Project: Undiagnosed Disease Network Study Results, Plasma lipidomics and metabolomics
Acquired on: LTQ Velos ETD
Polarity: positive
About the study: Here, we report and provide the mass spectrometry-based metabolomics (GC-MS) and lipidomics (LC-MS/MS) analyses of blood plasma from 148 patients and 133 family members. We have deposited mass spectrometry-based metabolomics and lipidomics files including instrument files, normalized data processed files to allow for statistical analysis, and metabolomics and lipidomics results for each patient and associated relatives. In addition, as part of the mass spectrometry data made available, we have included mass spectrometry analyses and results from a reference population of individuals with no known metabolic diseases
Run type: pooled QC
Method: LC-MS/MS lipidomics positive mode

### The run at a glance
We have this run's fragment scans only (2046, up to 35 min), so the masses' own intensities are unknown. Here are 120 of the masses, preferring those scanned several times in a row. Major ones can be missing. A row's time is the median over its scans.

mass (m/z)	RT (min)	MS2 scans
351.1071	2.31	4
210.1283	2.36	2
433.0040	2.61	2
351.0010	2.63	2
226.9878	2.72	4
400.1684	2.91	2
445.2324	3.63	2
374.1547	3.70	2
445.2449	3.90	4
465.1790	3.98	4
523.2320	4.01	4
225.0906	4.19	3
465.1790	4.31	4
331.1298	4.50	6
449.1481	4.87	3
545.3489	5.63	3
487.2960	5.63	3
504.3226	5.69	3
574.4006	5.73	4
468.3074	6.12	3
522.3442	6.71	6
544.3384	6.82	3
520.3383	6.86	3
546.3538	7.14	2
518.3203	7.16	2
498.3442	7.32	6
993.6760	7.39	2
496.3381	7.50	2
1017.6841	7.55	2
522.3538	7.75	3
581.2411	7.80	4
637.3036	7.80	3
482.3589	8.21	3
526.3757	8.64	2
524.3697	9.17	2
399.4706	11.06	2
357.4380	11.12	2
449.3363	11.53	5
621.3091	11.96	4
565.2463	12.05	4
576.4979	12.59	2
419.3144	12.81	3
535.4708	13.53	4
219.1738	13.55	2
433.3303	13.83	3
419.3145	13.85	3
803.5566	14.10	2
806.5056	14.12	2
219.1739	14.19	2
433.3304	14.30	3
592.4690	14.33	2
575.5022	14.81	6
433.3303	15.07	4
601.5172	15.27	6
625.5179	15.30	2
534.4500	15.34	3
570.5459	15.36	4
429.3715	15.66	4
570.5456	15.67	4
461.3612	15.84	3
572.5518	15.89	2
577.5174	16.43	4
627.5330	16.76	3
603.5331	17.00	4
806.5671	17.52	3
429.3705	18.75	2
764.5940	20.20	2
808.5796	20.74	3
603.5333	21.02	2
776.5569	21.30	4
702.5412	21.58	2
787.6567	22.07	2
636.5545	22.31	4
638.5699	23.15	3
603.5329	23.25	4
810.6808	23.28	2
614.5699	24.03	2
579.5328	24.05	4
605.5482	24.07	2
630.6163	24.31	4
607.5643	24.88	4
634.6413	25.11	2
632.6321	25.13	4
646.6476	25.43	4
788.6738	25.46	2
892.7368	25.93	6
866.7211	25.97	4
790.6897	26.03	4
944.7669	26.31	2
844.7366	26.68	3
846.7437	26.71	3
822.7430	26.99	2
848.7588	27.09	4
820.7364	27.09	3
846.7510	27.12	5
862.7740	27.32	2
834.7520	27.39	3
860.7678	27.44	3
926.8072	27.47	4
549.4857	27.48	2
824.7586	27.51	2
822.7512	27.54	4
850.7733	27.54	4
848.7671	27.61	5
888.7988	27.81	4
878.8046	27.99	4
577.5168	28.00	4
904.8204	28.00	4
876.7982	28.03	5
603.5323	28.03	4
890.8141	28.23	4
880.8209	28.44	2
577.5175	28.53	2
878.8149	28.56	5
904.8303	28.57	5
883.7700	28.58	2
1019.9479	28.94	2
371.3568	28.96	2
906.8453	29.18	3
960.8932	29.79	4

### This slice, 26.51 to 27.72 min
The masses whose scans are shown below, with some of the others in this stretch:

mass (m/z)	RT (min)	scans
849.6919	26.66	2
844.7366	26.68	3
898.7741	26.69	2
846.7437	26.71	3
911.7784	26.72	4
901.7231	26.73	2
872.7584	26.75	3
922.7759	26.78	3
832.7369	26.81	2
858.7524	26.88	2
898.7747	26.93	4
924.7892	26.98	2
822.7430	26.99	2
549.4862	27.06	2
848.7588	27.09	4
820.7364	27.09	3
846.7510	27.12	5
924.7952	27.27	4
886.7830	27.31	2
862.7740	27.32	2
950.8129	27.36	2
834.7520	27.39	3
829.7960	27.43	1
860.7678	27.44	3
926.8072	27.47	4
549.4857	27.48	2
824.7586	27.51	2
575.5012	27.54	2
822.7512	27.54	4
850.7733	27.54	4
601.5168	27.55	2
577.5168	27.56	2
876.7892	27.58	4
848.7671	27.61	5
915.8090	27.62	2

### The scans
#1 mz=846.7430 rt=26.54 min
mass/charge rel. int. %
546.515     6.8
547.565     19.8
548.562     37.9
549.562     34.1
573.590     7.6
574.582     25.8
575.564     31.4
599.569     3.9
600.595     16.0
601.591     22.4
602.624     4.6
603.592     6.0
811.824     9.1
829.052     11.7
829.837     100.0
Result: Ion formula probably C53H98NO6+. The selected precursor is its M+2 isotope peak.

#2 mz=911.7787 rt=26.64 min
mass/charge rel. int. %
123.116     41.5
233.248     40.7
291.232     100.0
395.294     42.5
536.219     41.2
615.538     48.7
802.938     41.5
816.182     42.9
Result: Ion formula probably C57H103N2O6+. Another ion of the same compound would help confirm this.

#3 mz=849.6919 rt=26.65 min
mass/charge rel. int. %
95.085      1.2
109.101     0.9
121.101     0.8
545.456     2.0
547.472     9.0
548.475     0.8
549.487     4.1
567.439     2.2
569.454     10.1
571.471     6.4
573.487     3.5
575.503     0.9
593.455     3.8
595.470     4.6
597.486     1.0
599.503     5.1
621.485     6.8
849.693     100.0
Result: Ion formula probably C53H94NaO6+.
Annotated peaks:
  849.693 precursor
  621.485 C39H66NaO4+
  599.503 C39H67O4+
  595.470 C37H64NaO4+
  593.455 C37H62NaO4+
  575.503 C37H67O4+
  573.487 C37H65O4+
  569.454 C35H62NaO4+
  567.439 C35H60NaO4+
  549.487 C35H65O4+
  547.472 C35H63O4+
  545.456 C35H61O4+
  121.101 C9H13+
  109.101 C8H13+
  95.085 C7H11+

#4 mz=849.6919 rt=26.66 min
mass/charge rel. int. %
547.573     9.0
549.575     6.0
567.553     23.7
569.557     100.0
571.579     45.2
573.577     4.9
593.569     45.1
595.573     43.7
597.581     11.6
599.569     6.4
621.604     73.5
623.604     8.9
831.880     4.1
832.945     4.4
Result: Composition C53H94NaO6+; not identified further. A better scan would help confirm this.

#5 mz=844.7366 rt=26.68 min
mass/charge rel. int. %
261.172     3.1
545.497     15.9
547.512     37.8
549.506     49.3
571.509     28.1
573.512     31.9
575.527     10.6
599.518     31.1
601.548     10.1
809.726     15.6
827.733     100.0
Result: Ion formula probably C53H98NO6+.

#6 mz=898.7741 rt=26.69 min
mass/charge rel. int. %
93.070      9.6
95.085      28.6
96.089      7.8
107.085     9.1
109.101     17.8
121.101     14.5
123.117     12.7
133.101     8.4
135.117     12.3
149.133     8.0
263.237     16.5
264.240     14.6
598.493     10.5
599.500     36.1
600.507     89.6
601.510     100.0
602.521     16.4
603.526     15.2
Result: Ion formula probably C57H102NO6+. The selected precursor is its M+2 isotope peak.

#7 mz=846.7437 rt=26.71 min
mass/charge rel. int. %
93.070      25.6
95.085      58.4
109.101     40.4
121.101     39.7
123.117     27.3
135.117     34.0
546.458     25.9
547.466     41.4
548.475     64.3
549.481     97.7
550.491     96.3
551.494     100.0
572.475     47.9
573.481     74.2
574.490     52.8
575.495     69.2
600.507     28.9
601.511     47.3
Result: Composition C53H98NO6+; not identified further. The selected precursor is its M+2 isotope peak.

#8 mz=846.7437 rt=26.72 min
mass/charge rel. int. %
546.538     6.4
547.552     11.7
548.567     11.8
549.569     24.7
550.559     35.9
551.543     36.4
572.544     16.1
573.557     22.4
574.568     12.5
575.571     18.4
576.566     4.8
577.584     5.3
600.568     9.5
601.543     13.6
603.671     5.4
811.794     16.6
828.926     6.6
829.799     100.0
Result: Ion formula probably C53H98NO6+. The selected precursor is its M+2 isotope peak.

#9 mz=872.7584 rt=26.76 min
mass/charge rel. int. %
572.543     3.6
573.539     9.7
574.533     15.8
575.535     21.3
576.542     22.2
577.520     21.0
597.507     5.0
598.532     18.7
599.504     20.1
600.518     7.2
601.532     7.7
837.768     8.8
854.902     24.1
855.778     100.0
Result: Ion formula probably C55H100NO6+. The selected precursor is its M+2 isotope peak.

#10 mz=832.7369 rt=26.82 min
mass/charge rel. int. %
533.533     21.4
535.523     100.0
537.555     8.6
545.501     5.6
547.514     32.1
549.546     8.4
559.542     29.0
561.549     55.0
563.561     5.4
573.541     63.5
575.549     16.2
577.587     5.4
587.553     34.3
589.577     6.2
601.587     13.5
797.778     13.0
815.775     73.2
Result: Ion formula probably C52H98NO6+.

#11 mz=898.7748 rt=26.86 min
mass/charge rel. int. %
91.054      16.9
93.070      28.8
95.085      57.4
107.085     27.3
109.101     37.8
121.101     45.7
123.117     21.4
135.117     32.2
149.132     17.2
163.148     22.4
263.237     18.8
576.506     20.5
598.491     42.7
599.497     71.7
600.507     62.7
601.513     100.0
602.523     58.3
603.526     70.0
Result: Composition C57H102NO6+; not identified further. The selected precursor is its M+2 isotope peak.

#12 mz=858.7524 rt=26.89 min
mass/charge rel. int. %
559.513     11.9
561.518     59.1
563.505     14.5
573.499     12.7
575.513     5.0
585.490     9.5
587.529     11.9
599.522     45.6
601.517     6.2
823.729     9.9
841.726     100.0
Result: Ion formula probably C54H100NO6+.

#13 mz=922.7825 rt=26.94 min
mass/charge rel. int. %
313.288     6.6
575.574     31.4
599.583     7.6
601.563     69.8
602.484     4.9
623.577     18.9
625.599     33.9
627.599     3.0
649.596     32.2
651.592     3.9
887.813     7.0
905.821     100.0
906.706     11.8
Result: Ion formula probably C59H104NO6+.

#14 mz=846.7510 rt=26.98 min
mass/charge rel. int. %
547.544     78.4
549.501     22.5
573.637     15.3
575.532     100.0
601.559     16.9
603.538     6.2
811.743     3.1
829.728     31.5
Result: Composition C53H100NO6+; not identified further. A better scan would help confirm this.

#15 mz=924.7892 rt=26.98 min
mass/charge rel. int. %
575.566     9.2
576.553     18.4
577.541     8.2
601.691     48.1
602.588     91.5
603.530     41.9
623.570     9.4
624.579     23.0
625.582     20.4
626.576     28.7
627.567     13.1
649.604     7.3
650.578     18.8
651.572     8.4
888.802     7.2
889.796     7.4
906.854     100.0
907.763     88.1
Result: Ion formula probably C59H104NO6+. The selected precursor is its M+2 isotope peak.

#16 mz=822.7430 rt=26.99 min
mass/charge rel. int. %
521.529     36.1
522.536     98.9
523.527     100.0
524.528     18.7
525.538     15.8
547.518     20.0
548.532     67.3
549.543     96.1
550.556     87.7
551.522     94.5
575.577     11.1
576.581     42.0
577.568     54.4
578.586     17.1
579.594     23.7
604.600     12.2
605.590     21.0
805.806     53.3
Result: Ion formula probably C51H98NO6+. The selected precursor is its M+2 isotope peak.

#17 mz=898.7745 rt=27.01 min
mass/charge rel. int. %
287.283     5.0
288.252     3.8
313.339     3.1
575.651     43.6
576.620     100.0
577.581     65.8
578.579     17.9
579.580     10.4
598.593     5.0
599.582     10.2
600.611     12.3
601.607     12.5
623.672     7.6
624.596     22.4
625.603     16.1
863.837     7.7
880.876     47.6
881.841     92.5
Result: Composition C57H102NO6+; not identified further. The selected precursor is its M+2 isotope peak.

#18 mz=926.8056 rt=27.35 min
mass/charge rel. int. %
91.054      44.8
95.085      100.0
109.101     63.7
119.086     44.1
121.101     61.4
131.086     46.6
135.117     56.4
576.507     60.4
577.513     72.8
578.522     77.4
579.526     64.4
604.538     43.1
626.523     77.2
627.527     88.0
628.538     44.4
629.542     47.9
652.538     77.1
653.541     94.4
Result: Ion formula probably C59H106NO6+.

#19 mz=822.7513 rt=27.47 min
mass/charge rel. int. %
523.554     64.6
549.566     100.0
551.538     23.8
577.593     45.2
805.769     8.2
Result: Ion formula probably C51H100NO6+.

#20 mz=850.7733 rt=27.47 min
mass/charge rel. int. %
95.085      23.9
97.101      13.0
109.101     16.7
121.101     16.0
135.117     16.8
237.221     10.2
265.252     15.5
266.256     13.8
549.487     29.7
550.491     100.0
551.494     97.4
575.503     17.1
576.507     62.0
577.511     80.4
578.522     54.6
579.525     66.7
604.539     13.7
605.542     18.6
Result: Ion formula probably C53H102NO6+. The selected precursor is its M+2 isotope peak.

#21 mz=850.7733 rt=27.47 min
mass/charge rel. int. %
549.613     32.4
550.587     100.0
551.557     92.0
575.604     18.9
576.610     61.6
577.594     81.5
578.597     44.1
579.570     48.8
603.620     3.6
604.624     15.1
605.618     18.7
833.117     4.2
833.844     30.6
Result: Ion formula probably C53H102NO6+. The selected precursor is its M+2 isotope peak.

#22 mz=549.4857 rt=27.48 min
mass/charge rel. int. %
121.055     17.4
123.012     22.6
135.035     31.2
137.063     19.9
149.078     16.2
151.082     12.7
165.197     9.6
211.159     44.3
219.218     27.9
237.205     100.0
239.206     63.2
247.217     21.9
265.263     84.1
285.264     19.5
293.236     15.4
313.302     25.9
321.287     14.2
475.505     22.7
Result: Composition C35H65O4+; not identified further. A better scan would help confirm this. Some main peaks are unassigned, so the spectrum may be mixed.

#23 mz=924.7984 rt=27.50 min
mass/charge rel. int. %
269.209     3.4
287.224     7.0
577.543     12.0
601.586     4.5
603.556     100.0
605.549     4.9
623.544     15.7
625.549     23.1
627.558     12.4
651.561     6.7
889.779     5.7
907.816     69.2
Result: Likely formula C59H102O6 ([M+NH4]+, ion C59H106NO6+). (p = 0.93). Likely class: Glycerolipids. A better scan would help confirm this.
Annotated peaks:
  627.558 C41H73NO3+•
  605.549 C39H73O4+
  603.556 C36H75O6+

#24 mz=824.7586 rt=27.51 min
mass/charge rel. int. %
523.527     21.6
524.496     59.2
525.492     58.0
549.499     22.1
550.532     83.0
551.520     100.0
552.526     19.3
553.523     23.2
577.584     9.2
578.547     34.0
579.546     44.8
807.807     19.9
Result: Ion formula probably C51H100NO6+. The selected precursor is its M+2 isotope peak.

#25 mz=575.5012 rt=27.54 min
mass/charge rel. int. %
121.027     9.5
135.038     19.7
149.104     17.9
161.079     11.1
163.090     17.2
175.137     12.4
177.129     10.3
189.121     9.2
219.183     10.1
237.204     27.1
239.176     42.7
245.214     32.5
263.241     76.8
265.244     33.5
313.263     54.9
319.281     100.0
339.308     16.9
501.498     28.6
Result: Composition C37H67O4+; not identified further. A better scan would help confirm this. Some main peaks are unassigned, so the spectrum may be mixed.

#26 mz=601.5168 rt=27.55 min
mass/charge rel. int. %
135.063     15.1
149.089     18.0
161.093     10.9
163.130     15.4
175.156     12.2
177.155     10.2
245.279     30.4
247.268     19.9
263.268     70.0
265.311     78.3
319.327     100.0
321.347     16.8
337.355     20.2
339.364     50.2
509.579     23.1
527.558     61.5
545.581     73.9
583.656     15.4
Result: Ion formula probably C39H69O4+. A better scan would help confirm this. Some main peaks are unassigned, so the spectrum may be mixed.

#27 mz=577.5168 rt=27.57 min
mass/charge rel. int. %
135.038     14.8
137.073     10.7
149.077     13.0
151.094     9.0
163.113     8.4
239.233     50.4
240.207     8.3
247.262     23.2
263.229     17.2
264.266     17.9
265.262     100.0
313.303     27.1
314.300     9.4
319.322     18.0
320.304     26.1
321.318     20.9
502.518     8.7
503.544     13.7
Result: Composition C37H69O4+; not identified further. A better scan would help confirm this. Some main peaks are unassigned, so the spectrum may be mixed.

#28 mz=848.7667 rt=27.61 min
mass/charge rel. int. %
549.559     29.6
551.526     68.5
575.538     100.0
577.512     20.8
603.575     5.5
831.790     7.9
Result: Ion formula probably C53H102NO6+. A better scan would help confirm this. (p = 0.78).
Annotated peaks:
  575.538 C38H71O3+
  549.559 C37H73O2+

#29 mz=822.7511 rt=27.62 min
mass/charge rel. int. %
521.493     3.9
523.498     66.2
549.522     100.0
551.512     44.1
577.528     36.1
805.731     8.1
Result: Ion formula probably C51H100NO6+.

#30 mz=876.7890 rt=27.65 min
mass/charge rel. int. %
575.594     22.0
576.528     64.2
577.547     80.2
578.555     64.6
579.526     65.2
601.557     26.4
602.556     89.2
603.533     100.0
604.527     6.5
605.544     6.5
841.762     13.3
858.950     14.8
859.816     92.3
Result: Ion formula probably C55H104NO6+. The selected precursor is its M+2 isotope peak.

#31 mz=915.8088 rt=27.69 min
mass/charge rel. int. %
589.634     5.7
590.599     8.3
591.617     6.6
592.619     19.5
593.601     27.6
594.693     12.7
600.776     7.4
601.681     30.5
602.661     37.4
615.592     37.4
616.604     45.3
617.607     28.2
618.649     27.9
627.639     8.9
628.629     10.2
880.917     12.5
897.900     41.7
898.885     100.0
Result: Ion formula probably C57H107N2O6+. Another ion of the same compound would help confirm this.

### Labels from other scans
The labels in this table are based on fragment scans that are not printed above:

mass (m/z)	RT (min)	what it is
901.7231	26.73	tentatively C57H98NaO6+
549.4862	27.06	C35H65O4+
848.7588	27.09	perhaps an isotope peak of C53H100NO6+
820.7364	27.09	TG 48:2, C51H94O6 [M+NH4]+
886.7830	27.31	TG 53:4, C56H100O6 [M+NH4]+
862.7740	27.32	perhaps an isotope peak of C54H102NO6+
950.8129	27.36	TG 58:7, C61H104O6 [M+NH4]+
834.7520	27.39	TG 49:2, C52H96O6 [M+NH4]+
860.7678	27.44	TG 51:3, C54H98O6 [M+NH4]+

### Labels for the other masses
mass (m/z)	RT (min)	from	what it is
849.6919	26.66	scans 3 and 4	tentatively C53H94NaO6+
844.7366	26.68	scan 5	tentatively C53H98NO6+
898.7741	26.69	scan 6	perhaps an isotope peak of C57H102NO6+
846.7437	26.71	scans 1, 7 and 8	perhaps an isotope peak of C53H98NO6+
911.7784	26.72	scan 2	tentatively C57H103N2O6+
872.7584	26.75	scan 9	perhaps an isotope peak of C55H100NO6+
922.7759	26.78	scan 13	tentatively C59H104NO6+
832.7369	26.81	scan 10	tentatively C52H98NO6+
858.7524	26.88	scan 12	tentatively C54H100NO6+
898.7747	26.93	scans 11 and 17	perhaps an isotope peak of C57H102NO6+
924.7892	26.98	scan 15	perhaps an isotope peak of C59H104NO6+
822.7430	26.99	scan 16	perhaps an isotope peak of C51H98NO6+
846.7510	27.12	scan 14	probably C53H100NO6+
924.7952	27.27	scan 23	probably C59H102O6 [M+NH4]+
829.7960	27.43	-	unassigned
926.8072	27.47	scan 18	perhaps an isotope peak of C59H106NO6+
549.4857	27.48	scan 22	probably C35H65O4+ (the spectrum may be mixed)
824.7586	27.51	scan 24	perhaps an isotope peak of C51H100NO6+
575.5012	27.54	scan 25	probably C37H67O4+ (the spectrum may be mixed)
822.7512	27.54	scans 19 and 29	tentatively C51H100NO6+
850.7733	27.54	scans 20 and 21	perhaps an isotope peak of C53H102NO6+
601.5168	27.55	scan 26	tentatively C39H69O4+ (the spectrum may be mixed)
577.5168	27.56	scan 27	probably C37H69O4+ (the spectrum may be mixed)
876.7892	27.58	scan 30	perhaps an isotope peak of C55H104NO6+
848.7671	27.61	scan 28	tentatively C53H102NO6+
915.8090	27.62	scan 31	tentatively C57H107N2O6+